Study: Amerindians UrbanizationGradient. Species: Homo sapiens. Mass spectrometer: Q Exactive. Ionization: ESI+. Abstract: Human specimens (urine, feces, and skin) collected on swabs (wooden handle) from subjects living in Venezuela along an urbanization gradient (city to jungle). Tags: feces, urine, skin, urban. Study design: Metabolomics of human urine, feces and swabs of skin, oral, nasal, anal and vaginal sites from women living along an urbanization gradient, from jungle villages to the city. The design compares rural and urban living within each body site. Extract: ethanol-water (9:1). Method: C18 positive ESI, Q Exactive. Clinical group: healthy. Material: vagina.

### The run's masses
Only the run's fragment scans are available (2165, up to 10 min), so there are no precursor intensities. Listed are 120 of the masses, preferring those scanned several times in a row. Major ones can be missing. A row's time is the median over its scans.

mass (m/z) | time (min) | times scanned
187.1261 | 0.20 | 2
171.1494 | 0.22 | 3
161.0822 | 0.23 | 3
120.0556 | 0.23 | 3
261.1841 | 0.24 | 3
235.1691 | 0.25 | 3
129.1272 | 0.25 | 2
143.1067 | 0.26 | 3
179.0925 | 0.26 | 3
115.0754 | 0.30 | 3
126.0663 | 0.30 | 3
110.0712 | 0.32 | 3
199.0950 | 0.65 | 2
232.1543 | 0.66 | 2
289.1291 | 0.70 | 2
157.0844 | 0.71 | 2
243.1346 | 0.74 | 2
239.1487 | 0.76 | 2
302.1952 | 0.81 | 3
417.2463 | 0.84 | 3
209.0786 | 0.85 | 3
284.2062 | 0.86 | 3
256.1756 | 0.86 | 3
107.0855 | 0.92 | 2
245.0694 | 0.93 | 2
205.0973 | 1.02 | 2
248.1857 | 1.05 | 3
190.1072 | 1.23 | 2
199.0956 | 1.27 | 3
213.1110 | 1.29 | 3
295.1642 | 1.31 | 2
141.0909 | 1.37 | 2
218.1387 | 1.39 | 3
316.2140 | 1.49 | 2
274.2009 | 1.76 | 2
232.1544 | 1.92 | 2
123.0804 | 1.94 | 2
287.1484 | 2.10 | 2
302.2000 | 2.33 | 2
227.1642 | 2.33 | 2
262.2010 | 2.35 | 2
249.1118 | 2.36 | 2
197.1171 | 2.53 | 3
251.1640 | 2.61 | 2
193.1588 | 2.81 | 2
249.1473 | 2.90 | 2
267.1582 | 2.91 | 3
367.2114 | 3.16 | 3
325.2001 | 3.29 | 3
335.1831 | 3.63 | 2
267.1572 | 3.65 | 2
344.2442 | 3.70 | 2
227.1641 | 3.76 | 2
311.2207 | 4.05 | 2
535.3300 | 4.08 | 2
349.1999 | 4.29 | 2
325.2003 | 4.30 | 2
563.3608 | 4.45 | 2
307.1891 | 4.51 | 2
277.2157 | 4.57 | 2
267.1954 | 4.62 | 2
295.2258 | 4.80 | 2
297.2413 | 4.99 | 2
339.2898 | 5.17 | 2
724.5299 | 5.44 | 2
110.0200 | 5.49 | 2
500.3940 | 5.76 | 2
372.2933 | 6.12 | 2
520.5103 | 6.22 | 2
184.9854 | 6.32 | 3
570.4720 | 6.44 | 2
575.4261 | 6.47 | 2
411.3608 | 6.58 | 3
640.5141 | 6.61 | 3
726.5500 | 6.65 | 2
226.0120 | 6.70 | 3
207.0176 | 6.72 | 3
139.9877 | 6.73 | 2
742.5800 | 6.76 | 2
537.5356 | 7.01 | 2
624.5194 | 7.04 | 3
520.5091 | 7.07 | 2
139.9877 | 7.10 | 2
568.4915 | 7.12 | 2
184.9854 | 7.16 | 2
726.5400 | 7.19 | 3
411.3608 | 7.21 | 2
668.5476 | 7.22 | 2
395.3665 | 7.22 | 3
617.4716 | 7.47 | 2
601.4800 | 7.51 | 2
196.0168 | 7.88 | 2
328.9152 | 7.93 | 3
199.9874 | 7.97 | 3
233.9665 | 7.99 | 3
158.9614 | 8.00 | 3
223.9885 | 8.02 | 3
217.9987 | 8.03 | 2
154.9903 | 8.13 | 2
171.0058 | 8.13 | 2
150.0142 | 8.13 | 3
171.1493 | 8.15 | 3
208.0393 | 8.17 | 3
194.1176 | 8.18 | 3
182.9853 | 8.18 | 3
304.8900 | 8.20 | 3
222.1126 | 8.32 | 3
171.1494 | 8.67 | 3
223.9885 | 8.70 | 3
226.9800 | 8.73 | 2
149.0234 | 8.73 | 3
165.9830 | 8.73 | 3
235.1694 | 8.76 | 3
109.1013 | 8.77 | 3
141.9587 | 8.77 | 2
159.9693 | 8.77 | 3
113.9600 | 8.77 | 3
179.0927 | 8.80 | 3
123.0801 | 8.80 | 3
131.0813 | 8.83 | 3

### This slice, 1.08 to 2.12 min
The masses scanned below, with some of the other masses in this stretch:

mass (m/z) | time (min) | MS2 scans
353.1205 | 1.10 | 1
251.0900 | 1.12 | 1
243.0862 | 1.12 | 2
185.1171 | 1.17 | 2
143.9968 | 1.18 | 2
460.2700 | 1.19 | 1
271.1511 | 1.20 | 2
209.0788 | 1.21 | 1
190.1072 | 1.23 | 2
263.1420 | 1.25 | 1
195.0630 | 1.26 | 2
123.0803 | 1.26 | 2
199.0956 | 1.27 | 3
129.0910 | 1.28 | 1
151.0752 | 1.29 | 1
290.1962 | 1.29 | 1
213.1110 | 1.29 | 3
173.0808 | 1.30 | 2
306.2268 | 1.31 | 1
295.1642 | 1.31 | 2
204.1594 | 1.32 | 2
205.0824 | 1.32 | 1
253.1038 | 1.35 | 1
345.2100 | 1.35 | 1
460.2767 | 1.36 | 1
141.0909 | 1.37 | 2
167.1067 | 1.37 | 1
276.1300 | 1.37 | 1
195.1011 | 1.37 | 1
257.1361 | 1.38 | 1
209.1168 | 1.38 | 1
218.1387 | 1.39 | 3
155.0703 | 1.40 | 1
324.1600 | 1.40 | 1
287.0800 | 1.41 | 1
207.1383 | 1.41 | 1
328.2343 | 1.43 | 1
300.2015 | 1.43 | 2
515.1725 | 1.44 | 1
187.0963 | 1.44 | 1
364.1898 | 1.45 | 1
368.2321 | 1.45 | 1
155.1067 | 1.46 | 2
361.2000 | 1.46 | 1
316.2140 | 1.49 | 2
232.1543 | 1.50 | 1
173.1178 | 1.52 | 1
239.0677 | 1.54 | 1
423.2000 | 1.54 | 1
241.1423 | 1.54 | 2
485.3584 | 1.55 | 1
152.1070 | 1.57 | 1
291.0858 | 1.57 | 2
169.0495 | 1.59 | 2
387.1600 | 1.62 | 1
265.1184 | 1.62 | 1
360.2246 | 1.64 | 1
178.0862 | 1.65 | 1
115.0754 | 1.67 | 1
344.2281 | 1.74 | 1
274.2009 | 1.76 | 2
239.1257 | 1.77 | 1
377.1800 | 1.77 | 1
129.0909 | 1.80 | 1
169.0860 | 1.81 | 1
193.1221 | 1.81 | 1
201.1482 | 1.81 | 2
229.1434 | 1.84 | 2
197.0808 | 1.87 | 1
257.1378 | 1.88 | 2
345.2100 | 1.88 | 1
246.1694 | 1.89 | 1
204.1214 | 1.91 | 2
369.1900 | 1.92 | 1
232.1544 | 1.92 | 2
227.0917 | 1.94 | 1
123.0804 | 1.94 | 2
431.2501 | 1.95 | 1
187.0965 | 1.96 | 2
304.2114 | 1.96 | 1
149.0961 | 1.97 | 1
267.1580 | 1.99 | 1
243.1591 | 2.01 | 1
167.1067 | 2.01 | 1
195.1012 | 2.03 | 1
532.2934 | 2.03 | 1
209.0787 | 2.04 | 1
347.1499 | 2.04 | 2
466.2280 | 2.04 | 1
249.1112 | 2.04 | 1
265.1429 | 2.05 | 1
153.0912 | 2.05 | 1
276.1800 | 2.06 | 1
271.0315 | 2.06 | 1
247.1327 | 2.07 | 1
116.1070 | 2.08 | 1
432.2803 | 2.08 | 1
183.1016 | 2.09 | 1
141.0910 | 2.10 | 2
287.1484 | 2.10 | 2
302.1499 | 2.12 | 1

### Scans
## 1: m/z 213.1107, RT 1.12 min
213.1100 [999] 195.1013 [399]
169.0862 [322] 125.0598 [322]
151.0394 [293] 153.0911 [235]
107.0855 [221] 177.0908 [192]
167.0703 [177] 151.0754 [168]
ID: Precursor loses H2O to 195.1013, 2 H2O to 177.0908. Small ions: 107.0855 C8H11+.

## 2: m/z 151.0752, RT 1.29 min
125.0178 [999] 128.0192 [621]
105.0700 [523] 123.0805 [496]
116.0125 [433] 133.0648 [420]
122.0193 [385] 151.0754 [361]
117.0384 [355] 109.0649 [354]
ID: Ion C9H11O2+, likely [M+H]+ of C9H10O2; structure open. Much of the strong signal is not assigned to this ion.

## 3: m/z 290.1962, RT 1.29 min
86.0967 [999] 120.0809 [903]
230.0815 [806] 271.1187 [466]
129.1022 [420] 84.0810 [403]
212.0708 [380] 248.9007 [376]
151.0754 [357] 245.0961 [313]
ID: Small ions: 86.0967 C5H12N+, 84.0810 C5H10N+. Possible markers: 86.0967 (leucine or isoleucine immonium), 84.0810 (lysine or pipecolate immonium).

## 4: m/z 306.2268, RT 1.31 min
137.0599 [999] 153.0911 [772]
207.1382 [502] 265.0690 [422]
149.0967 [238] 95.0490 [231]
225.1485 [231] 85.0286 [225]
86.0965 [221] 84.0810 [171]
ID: Best ion formula, uncertain: C15H32NO5+. A better scan would help confirm this. Estimated probability 0.63.
Peak assignments:
m/z 85.0286 C4H5O2+
m/z 95.0490 C6H7O+
m/z 137.0599 C8H9O2+
m/z 149.0967 C10H13O+
m/z 153.0911 C9H13O2+
m/z 207.1382 C13H19O2+
m/z 225.1485 C13H21O3+

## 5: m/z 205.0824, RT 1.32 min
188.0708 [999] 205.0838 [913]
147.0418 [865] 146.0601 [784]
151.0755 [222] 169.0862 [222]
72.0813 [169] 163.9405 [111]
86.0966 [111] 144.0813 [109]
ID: Small ions: 72.0813 C4H10N+.

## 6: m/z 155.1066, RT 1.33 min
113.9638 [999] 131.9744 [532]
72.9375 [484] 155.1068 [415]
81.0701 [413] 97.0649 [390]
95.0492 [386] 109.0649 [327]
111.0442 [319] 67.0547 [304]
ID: Ion C9H15O2+, likely [M+H]+ of C9H14O2; structure open. Estimated probability 0.90.
Peak assignments:
m/z 67.0547 C5H7+ loss of C4H8O2
m/z 81.0701 C6H9+ loss of C3H6O2
m/z 95.0492 C6H7O+ loss of C3H8O
m/z 97.0649 C6H9O+ loss of C3H6O
m/z 109.0649 C7H9O+ loss of C2H6O
m/z 111.0442 C6H7O2+ loss of C3H8
m/z 155.1068 C9H15O2+ precursor

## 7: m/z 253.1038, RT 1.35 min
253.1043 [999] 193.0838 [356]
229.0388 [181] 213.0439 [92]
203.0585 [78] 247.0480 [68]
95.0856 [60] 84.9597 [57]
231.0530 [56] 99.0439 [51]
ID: Best ion formula, uncertain: C11H18NaO5+. Estimated probability 0.74.
Peak assignments:
m/z 95.0856 C7H11+
m/z 99.0439 C5H7O2+
m/z 193.0838 C9H14NaO3+ loss of C2H4O2
m/z 253.1043 C11H18NaO5+ precursor

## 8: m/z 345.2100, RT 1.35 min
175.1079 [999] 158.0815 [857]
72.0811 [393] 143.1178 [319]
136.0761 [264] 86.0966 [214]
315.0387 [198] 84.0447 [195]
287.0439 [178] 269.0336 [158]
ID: Small ions: 136.0761 C8H10NO+, 86.0966 C5H12N+, 84.0447 C4H6NO+, 72.0811 C4H10N+. Possible markers: 136.0761 (tyrosine immonium), 86.0966 (leucine or isoleucine immonium), 84.0447 (glutamate or glutamine fragment).

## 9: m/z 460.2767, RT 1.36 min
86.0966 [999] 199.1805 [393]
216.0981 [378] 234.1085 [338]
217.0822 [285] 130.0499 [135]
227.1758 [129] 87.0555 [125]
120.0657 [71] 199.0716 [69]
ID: Ion C20H38N5O7+, likely [M+H]+ of C20H37N5O7; structure open. A better scan would help confirm this. Estimated probability 0.85.
Peak assignments:
m/z 86.0966 C5H12N+
m/z 87.0555 C3H7N2O+
m/z 120.0657 C4H10NO3+
m/z 130.0499 C5H8NO3+
m/z 199.0716 C8H11N2O4+
m/z 199.1805 C11H23N2O+
m/z 216.0981 C8H14N3O4+
m/z 217.0822 C8H13N2O5+
m/z 227.1758 C12H23N2O2+
m/z 234.1085 C8H16N3O5+

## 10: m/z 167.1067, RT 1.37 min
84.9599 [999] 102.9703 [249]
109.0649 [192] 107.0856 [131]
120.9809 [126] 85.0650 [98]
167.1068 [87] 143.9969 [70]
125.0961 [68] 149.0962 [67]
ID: Ion C10H15O2+, likely [M+H]+ of C10H14O2; structure open. Much of the strong signal is not assigned to this ion.

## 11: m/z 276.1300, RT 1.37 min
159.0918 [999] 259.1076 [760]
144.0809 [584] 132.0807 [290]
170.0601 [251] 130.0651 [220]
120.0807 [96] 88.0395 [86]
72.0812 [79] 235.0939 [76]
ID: Small ions: 132.0807 C9H10N+, 120.0807 C8H10N+, 72.0812 C4H10N+.

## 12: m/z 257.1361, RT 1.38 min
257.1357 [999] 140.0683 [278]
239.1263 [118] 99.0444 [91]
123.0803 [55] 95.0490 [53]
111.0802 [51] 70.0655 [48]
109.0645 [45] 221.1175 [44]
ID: Precursor loses H2O to 239.1263. Small ions: 70.0655 C4H8N+. Possible markers: 70.0655 (proline immonium).

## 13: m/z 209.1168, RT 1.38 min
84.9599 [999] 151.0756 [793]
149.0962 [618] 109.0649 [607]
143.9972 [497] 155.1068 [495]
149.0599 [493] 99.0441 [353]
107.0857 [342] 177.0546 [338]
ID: Precursor loses C2H4O2 to 149.0962. Small ions: 107.0857 C8H11+.

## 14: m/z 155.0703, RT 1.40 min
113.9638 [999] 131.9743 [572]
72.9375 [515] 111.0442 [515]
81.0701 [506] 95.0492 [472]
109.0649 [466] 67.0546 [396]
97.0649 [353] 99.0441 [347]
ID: The ion is C8H11O3+. Estimated probability 1.00.
Peak assignments:
m/z 67.0546 C5H7+ loss of C3H4O3
m/z 81.0701 C6H9+ loss of C2H2O3
m/z 95.0492 C6H7O+ loss of C2H4O2
m/z 97.0649 C6H9O+ loss of C2H2O2
m/z 99.0441 C5H7O2+ loss of C3H4O
m/z 109.0649 C7H9O+ loss of CH2O2
m/z 111.0442 C6H7O2+ loss of C2H4O

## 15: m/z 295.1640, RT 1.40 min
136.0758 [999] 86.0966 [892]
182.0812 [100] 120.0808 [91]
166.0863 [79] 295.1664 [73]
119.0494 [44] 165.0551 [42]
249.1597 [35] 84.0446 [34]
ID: [M+H]+ of C15H22N2O4; probably Ile-Tyr, CCC(C)C(N)C(=O)NC(Cc1ccc(O)cc1)C(=O)O or a near isomer. Estimated probability 0.76. Class: Carboxylic acids and derivatives.
Peak assignments:
m/z 86.0966 C5H12N+
m/z 119.0494 C8H7O+
m/z 120.0808 C8H10N+
m/z 136.0758 C8H10NO+
m/z 165.0551 C9H9O3+
m/z 166.0863 C9H12NO2+
m/z 182.0812 C9H12NO3+
m/z 295.1664 C15H23N2O4+ precursor

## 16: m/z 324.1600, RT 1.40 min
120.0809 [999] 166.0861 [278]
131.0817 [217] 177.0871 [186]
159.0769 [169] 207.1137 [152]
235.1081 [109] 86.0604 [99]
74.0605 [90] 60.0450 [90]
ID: Small ions: 120.0809 C8H10N+, 86.0604 C4H8NO+, 74.0605 C3H8NO+, 60.0450 C2H6NO+. Possible markers: 120.0809 (phenylalanine immonium).

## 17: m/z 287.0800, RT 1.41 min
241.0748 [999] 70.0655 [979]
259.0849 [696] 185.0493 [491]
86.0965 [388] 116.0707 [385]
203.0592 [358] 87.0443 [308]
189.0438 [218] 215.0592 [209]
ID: Precursor loses CO to 259.0849, CH2O2 to 241.0748. Small ions: 116.0707 C5H10NO2+, 87.0443 C4H7O2+, 86.0965 C5H12N+, 70.0655 C4H8N+. Possible markers: 86.0965 (leucine or isoleucine immonium), 70.0655 (proline immonium). Tentative formulas, best first: C10H15N4O4S+, score 0.34.

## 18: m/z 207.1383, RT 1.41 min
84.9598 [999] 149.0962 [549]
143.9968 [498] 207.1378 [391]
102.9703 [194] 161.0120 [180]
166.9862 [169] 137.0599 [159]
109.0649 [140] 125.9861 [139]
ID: Ion C13H19O2+, likely [M+H]+ of C13H18O2; structure open.

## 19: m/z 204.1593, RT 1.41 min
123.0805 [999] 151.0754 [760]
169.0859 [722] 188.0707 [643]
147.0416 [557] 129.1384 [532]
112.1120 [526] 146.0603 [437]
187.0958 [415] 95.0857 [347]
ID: The ion is C10H22NO3+. Much of the strong signal is not assigned to this ion.

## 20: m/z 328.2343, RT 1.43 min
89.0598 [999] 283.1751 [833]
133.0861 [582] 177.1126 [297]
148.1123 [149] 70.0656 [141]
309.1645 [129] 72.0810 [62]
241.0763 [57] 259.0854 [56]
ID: [M+NH4]+ of C14H30O7; best candidate, uncertain: CCOCCOCCOCCOCCOCCOCCO. Estimated probability 0.60. Class: Organooxygen compounds.
Structure candidates for C14H30O7 [M+NH4]+, most likely first:
CCOCCOCCOCCOCCOCCOCCO, p=0.60
something else, p=0.40
Peak assignments:
m/z 89.0598 C4H9O2+
m/z 177.1126 C8H17O4+
m/z 283.1751 C12H27O7+ loss of C2H7N

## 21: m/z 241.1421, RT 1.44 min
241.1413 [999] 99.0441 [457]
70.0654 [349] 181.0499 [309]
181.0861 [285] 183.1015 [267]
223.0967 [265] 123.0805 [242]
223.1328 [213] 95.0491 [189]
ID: Precursor loses H2O to 223.1328. Small ions: 70.0654 C4H8N+. Possible markers: 70.0654 (proline immonium).

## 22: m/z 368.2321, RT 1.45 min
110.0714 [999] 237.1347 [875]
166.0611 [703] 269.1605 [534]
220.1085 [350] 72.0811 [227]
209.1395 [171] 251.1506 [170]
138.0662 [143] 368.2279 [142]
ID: Tentatively CC(C)CC(NC(=O)C(Cc1cnc[nH]1)NC(=O)C(N)C(C)C)C(=O)O or a related isomer (C17H29N5O4, [M+H]+). Estimated probability 0.52. Class: Polypeptides.
Structure candidates for C17H29N5O4 [M+H]+, most likely first:
CCC(C)C(NC(=O)C(Cc1cnc[nH]1)NC(=O)C(N)C(C)C)C(=O)O, p=0.12
CC(C)CC(NC(=O)C(Cc1cnc[nH]1)NC(=O)C(N)C(C)C)C(=O)O, p=0.12
something else, p=0.76
Peak assignments:
m/z 72.0811 C4H10N+
m/z 110.0714 C5H8N3+
m/z 138.0662 C6H8N3O+
m/z 166.0611 C7H8N3O2+
m/z 209.1395 C10H17N4O+
m/z 220.1085 C11H14N3O2+
m/z 237.1347 C11H17N4O2+
m/z 251.1506 C12H19N4O2+
m/z 269.1605 C12H21N4O3+ loss of C5H9NO
m/z 368.2279 C17H30N5O4+ precursor

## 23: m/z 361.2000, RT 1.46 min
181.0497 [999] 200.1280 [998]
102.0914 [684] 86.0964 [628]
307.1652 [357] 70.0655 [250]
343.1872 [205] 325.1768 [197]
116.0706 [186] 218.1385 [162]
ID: Small ions: 116.0706 C5H10NO2+, 86.0964 C5H12N+, 70.0655 C4H8N+. Possible markers: 86.0964 (leucine or isoleucine immonium), 70.0655 (proline immonium).

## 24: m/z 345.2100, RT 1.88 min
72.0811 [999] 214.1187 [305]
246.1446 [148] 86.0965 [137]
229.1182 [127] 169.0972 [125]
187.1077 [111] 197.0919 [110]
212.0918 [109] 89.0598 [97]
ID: Ion C15H29N4O5+, likely [M+H]+ of C15H28N4O5; structure open. Estimated probability 0.72.
Peak assignments:
m/z 72.0811 C4H10N+
m/z 86.0965 C5H12N+
m/z 89.0598 C4H9O2+
m/z 169.0972 C8H13N2O2+
m/z 187.1077 C8H15N2O3+
m/z 197.0919 C9H13N2O3+
m/z 212.0918 C10H14NO4+
m/z 214.1187 C9H16N3O3+
m/z 229.1182 C10H17N2O4+
m/z 246.1446 C10H20N3O4+ loss of C5H9NO

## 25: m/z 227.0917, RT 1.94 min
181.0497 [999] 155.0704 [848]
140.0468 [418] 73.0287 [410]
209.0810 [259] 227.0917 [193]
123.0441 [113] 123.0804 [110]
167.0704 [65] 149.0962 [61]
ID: Ion C11H15O5+, likely [M+H]+ of C11H14O5; structure open. Estimated probability 0.98. Class: Organooxygen compounds.
Structure candidates for C11H14O5 [M+H]+, most likely first:
COc1cc(C(=O)CCO)cc(OC)c1O, p=0.44
COc1cc(C(=O)CCO)cc(CO)c1O, p=0.03
something else, p=0.53
Peak assignments:
m/z 73.0287 C3H5O2+
m/z 123.0441 C7H7O2+
m/z 140.0468 C7H8O3+•
m/z 149.0962 C10H13O+ loss of CH2O4
m/z 155.0704 C8H11O3+ loss of C3H4O2
m/z 167.0704 C9H11O3+ loss of C2H4O2
m/z 181.0497 C9H9O4+ loss of C2H6O
m/z 209.0810 C11H13O4+ loss of H2O
m/z 227.0917 C11H15O5+ precursor

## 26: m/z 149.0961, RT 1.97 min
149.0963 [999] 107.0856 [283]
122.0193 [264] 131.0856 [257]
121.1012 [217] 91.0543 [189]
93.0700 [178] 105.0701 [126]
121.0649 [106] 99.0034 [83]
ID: The ion is C10H13O+. Estimated probability 1.00.
Peak assignments:
m/z 91.0543 C7H7+ loss of C3H6O
m/z 93.0700 C7H9+ loss of C3H4O
m/z 105.0701 C8H9+ loss of C2H4O
m/z 107.0856 C8H11+ loss of C2H2O
m/z 121.0649 C8H9O+ loss of C2H4
m/z 131.0856 C10H11+ loss of H2O
m/z 149.0963 C10H13O+ precursor

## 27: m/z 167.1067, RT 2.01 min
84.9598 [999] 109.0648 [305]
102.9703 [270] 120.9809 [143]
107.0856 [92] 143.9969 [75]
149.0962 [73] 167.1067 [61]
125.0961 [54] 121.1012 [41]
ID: Ion C10H15O2+, likely [M+H]+ of C10H14O2; structure open. Much of the strong signal is not assigned to this ion.

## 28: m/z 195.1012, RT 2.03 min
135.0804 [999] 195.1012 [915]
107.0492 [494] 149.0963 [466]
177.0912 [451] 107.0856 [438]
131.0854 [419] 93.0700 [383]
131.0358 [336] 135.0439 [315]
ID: Precursor loses H2O to 177.0912, CH2O2 to 149.0963, C2H4O2 to 135.0804, CH2O2 + H2O to 131.0854. Tentative formulas, best first: C11H15O3+, score 0.87. Under C11H15O3+: assigned ions: 177.0912 C11H13O2+, 149.0963 C10H13O+, 135.0804 C9H11O+, 135.0439 C8H7O2+, 131.0854 C10H11+, 107.0856 C8H11+, 107.0492 C7H7O+, 93.0700 C7H9+. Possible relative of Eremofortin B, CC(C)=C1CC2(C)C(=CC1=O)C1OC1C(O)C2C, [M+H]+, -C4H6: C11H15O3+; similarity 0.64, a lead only.

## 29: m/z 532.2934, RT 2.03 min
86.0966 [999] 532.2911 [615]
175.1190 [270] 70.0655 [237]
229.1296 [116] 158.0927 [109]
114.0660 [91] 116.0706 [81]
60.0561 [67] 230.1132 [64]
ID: Ion C22H42N7O6S+, likely [M+H]+ of C22H41N7O6S; structure open. Estimated probability 0.72.
Peak assignments:
m/z 70.0655 C4H8N+
m/z 86.0966 C5H12N+
m/z 114.0660 C4H8N3O+
m/z 116.0706 C5H10NO2+
m/z 158.0927 C6H12N3O2+
m/z 175.1190 C6H15N4O2+
m/z 229.1296 C9H17N4O3+
m/z 230.1132 C9H16N3O4+
m/z 532.2911 C22H42N7O6S+ precursor

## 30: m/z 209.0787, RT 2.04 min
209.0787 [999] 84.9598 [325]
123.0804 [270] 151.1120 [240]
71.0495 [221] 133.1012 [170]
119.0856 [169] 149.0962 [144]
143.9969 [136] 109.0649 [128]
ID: Best ion formula, uncertain: C9H14NaO4+. Estimated probability 0.56.
Peak assignments:
m/z 71.0495 C4H7O+
m/z 109.0649 C7H9O+
m/z 209.0787 C9H14NaO4+ precursor

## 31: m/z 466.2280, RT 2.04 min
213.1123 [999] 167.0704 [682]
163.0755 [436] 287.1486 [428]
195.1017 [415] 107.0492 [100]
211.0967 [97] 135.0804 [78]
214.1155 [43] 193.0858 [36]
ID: Ion C20H36NO11+, likely [M+NH4]+ of C20H32O11; structure open. Estimated probability 1.00.
Structure candidates for C20H32O11 [M+NH4]+, most likely first:
COc1cc(CCCO)cc(OC)c1OC(CO)COC1OC(CO)C(O)C(O)C1O (in silico), p=0.14
COc1cc(OC(CO)COC2OC(CO)C(O)C(O)C2O)c(OC)cc1CCCO, p=0.06
something else, p=0.80
Peak assignments:
m/z 107.0492 C7H7O+
m/z 135.0804 C9H11O+
m/z 163.0755 C10H11O2+
m/z 167.0704 C9H11O3+
m/z 195.1017 C11H15O3+
m/z 211.0967 C11H15O4+
m/z 213.1123 C11H17O4+
m/z 287.1486 C14H23O6+

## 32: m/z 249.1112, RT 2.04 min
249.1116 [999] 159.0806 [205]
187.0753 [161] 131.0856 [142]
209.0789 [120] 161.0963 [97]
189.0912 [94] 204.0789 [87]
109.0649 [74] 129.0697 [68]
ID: The ion is C14H17O4+. Estimated probability 0.91.
Peak assignments:
m/z 109.0649 C7H9O+
m/z 129.0697 C10H9+
m/z 131.0856 C10H11+
m/z 159.0806 C11H11O+ loss of C3H6O3
m/z 161.0963 C11H13O+ loss of C3H4O3
m/z 187.0753 C12H11O2+ loss of C2H6O2
m/z 189.0912 C12H13O2+ loss of C2H4O2
m/z 204.0789 C12H12O3+•
m/z 249.1116 C14H17O4+ precursor

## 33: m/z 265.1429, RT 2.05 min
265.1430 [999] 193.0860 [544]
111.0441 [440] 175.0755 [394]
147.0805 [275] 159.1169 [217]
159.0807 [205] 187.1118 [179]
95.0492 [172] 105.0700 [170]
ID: The ion is C15H21O4+. Estimated probability 1.00.
Peak assignments:
m/z 95.0492 C6H7O+
m/z 105.0700 C8H9+
m/z 111.0441 C6H7O2+
m/z 147.0805 C10H11O+
m/z 159.0807 C11H11O+
m/z 159.1169 C12H15+
m/z 175.0755 C11H11O2+ loss of C4H10O2
m/z 187.1118 C13H15O+ loss of C2H6O3
m/z 193.0860 C11H13O3+ loss of C4H8O
m/z 265.1430 C15H21O4+ precursor

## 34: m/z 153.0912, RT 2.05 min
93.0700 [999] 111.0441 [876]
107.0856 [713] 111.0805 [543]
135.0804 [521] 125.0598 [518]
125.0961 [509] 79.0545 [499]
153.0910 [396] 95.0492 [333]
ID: The ion is C9H13O2+. Estimated probability 0.99.
Peak assignments:
m/z 79.0545 C6H7+ loss of C3H6O2
m/z 93.0700 C7H9+ loss of C2H4O2
m/z 95.0492 C6H7O+ loss of C3H6O
m/z 107.0856 C8H11+ loss of CH2O2
m/z 111.0441 C6H7O2+ loss of C3H6
m/z 111.0805 C7H11O+ loss of C2H2O
m/z 125.0598 C7H9O2+ loss of C2H4
m/z 135.0804 C9H11O+ loss of H2O
m/z 153.0910 C9H13O2+ precursor

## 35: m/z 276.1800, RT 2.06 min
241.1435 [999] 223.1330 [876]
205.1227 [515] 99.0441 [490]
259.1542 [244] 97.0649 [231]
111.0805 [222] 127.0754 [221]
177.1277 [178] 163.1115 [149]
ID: Ion C13H26NO5+, likely [M+NH4]+ of C13H22O5; structure open. Estimated probability 0.99.
Peak assignments:
m/z 97.0649 C6H9O+
m/z 99.0441 C5H7O2+
m/z 111.0805 C7H11O+
m/z 127.0754 C7H11O2+
m/z 163.1115 C11H15O+
m/z 177.1277 C12H17O+
m/z 205.1227 C13H17O2+
m/z 223.1330 C13H19O3+ loss of 2 H2O + NH3
m/z 241.1435 C13H21O4+ loss of H2O + NH3
m/z 259.1542 C13H23O5+ loss of NH3

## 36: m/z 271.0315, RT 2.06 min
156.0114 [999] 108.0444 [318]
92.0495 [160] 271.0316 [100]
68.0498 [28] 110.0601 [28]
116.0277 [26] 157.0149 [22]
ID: Level 2: sulfamethizole | C9H10N4O2S2 | [M+H]+ | Cc1nnc(NS(=O)(=O)c2ccc(N)cc2)s1. Class: Benzene and substituted derivatives.
Peak assignments:
m/z 92.0495 C6H6N+ (piece *c1ccc(N)cc1)
m/z 108.0444 C6H6NO+
m/z 110.0601 C6H8NO+
m/z 116.0277 C3H6N3S+
m/z 156.0114 C6H6NO2S+ (piece *S(=O)(=O)c1ccc(N)cc1)
m/z 271.0316 C9H11N4O2S2+ precursor

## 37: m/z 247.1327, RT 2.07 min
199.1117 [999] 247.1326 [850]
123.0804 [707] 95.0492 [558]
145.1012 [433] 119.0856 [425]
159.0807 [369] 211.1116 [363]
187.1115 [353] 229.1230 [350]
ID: The ion is C15H19O3+. Estimated probability 1.00.
Peak assignments:
m/z 95.0492 C6H7O+
m/z 119.0856 C9H11+
m/z 145.1012 C11H13+
m/z 159.0807 C11H11O+ loss of C4H8O2
m/z 187.1115 C13H15O+ loss of C2H4O2
m/z 199.1117 C14H15O+ loss of CH4O2
m/z 211.1116 C15H15O+ loss of 2 H2O
m/z 229.1230 C15H17O2+ loss of H2O
m/z 247.1326 C15H19O3+ precursor

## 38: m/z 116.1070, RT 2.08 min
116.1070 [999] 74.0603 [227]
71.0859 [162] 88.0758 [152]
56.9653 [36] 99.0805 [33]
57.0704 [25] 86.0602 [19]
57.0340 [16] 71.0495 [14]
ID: The ion is C6H14NO+. Estimated probability 1.00. Class: Fatty Acyls.
Peak assignments:
m/z 57.0340 C3H5O+ loss of C3H9N
m/z 57.0704 C4H9+ loss of C2H5NO
m/z 71.0495 C4H7O+ loss of C2H7N
m/z 71.0859 C5H11+ loss of CH3NO
m/z 74.0603 C3H8NO+ loss of C3H6
m/z 86.0602 C4H8NO+ loss of C2H6
m/z 88.0758 C4H10NO+ loss of C2H4
m/z 99.0805 C6H11O+ loss of NH3
m/z 116.1070 C6H14NO+ precursor

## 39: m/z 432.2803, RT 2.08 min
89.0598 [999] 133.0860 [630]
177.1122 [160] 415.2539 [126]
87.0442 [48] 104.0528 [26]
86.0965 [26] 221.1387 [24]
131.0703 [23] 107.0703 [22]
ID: Likely Nonaethylene glycol, OCCOCCOCCOCCOCCOCCOCCOCCOCCO (C18H38O10, [M+NH4]+). Estimated probability 0.88. Class: Organooxygen compounds.
Structure candidates for C18H38O10 [M+NH4]+, most likely first:
Nonaethylene glycol, OCCOCCOCCOCCOCCOCCOCCOCCOCCO, p=0.88
something else, p=0.12
Peak assignments:
m/z 87.0442 C4H7O2+
m/z 89.0598 C4H9O2+ (piece *CCOCCO)
m/z 177.1122 C8H17O4+ (piece *CCOCCOCCOCCO)
m/z 415.2539 C18H39O10+ loss of NH3

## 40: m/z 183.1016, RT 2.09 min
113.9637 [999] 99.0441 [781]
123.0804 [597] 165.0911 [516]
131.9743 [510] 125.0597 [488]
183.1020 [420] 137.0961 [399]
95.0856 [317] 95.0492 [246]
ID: Ion C10H15O3+, likely [M+H]+ of C10H14O3; structure open. Estimated probability 0.83.
Peak assignments:
m/z 95.0492 C6H7O+ loss of C4H8O2
m/z 95.0856 C7H11+ loss of C3H4O3
m/z 99.0441 C5H7O2+ loss of C5H8O
m/z 125.0597 C7H9O2+ loss of C3H6O
m/z 137.0961 C9H13O+ loss of CH2O2
m/z 165.0911 C10H13O2+ loss of H2O
m/z 183.1020 C10H15O3+ precursor

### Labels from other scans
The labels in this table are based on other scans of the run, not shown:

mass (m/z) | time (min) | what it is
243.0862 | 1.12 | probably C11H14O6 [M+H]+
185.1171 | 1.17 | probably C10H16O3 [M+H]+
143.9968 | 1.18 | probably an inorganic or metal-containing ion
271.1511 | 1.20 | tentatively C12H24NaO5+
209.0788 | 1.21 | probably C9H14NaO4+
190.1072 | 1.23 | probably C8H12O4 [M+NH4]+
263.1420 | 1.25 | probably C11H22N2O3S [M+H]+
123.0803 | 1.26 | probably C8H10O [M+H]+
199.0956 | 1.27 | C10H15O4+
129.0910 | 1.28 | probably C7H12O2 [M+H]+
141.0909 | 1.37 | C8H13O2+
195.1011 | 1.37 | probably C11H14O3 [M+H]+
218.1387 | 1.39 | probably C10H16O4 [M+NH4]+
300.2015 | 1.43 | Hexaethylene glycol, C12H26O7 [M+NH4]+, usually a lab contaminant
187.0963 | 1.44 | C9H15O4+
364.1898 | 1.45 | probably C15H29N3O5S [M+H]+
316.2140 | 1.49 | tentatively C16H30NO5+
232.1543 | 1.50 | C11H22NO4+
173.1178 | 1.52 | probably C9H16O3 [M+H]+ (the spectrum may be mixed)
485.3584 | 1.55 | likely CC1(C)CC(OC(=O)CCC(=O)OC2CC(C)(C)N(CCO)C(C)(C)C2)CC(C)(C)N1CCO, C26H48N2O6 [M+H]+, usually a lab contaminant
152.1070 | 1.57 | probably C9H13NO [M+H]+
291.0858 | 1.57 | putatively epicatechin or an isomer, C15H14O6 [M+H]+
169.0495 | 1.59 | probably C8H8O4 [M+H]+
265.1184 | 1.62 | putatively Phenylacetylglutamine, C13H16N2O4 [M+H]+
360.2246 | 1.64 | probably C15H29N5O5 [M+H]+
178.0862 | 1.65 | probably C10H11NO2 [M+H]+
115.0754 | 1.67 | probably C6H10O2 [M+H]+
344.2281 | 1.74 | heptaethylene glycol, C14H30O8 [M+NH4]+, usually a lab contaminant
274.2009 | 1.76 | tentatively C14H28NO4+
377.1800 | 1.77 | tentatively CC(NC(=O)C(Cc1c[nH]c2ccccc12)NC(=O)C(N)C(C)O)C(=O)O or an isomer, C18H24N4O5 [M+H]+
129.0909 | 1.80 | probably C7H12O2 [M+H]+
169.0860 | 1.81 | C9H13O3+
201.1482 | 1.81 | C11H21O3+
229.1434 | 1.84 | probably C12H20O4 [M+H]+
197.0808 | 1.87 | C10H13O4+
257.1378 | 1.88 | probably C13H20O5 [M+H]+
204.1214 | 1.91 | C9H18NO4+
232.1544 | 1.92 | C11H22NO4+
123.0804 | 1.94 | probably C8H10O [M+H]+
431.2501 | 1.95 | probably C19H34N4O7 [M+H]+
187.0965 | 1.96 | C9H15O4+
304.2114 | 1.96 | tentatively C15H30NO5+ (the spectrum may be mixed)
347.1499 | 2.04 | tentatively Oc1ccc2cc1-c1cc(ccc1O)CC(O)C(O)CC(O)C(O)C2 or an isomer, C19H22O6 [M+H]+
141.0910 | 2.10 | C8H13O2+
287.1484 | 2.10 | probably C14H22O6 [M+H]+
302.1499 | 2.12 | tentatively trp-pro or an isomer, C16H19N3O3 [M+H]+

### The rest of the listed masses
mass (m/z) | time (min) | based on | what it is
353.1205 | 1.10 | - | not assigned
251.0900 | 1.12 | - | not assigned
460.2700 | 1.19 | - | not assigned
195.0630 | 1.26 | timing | probably [M+Na]+ of the molecule that gives 190.1072 (C8H12O4)
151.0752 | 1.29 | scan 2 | probably C9H10O2 [M+H]+ (the spectrum may be mixed)
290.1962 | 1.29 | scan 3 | not assigned
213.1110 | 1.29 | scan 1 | not assigned
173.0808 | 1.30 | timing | probably [M+H]+ of the molecule that gives 190.1072 (C8H12O4)
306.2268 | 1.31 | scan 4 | tentatively C15H32NO5+
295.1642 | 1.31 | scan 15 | likely Ile-Tyr or an isomer, C15H22N2O4 [M+H]+
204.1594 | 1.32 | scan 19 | probably C10H22NO3+ (the spectrum may be mixed)
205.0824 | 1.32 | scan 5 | not assigned
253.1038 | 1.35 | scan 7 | tentatively C11H18NaO5+
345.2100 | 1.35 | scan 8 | not assigned
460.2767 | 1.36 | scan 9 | probably C20H37N5O7 [M+H]+
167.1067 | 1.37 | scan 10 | probably C10H14O2 [M+H]+ (the spectrum may be mixed)
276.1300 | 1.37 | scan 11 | not assigned
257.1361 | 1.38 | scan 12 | not assigned
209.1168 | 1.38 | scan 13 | not assigned
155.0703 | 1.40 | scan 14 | C8H11O3+
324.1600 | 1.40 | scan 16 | not assigned
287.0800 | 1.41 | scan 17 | not assigned
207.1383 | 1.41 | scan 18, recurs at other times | probably C13H18O2 [M+H]+ (perhaps background, or a peak's tail)
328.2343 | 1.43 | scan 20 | tentatively CCOCCOCCOCCOCCOCCOCCO, C14H30O7 [M+NH4]+, usually a lab contaminant
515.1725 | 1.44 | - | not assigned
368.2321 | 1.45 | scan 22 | tentatively CC(C)CC(NC(=O)C(Cc1cnc[nH]1)NC(=O)C(N)C(C)C)C(=O)O or an isomer, C17H29N5O4 [M+H]+
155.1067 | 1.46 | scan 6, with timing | probably [M+H-H2O]+ of the molecule that gives 173.1178 (C9H16O3)
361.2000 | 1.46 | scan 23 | not assigned
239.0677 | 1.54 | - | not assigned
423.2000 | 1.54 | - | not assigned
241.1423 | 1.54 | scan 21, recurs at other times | not assigned (perhaps background, or a peak's tail)
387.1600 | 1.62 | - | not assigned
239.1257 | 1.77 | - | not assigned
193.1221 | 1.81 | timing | probably [M+H-2H2O]+ of the molecule that gives 229.1434 (C12H20O4)
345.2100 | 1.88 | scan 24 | probably C15H28N4O5 [M+H]+
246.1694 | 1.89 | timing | probably [M+NH4]+ of the molecule that gives 229.1434 (C12H20O4)
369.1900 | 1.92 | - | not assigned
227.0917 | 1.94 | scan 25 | probably C11H14O5 [M+H]+
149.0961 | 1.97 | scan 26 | C10H13O+
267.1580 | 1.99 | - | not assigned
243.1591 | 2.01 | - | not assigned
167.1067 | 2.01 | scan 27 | probably C10H14O2 [M+H]+ (the spectrum may be mixed)
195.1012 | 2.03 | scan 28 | not assigned
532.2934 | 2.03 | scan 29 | probably C22H41N7O6S [M+H]+
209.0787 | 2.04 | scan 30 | tentatively C9H14NaO4+
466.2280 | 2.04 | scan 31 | probably C20H32O11 [M+NH4]+
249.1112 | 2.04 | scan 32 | C14H17O4+
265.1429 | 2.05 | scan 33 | C15H21O4+
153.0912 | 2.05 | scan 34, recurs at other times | C9H13O2+ (perhaps background, or a peak's tail)
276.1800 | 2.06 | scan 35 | probably C13H22O5 [M+NH4]+
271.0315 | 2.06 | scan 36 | putatively sulfamethizole, C9H10N4O2S2 [M+H]+, often an added standard
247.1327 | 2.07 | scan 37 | C15H19O3+
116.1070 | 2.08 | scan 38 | C6H14NO+
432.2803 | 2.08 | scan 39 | likely Nonaethylene glycol, C18H38O10 [M+NH4]+, usually a lab contaminant
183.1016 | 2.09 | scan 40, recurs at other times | probably C10H14O3 [M+H]+ (perhaps background, or a peak's tail)

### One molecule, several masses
- At 1.23 min, 3 masses probably come from one molecule, C8H12O4: 190.1072 [M+NH4]+, 173.0808 [M+H]+ and 195.0630 [M+Na]+.
- At 1.52 min, 2 masses probably come from one molecule, C9H16O3: 173.1178 [M+H]+ and 155.1067 [M+H-H2O]+.
- At 1.84 min, 3 masses probably come from one molecule, C12H20O4: 229.1434 [M+H]+, 246.1694 [M+NH4]+ and 193.1221 [M+H-2H2O]+.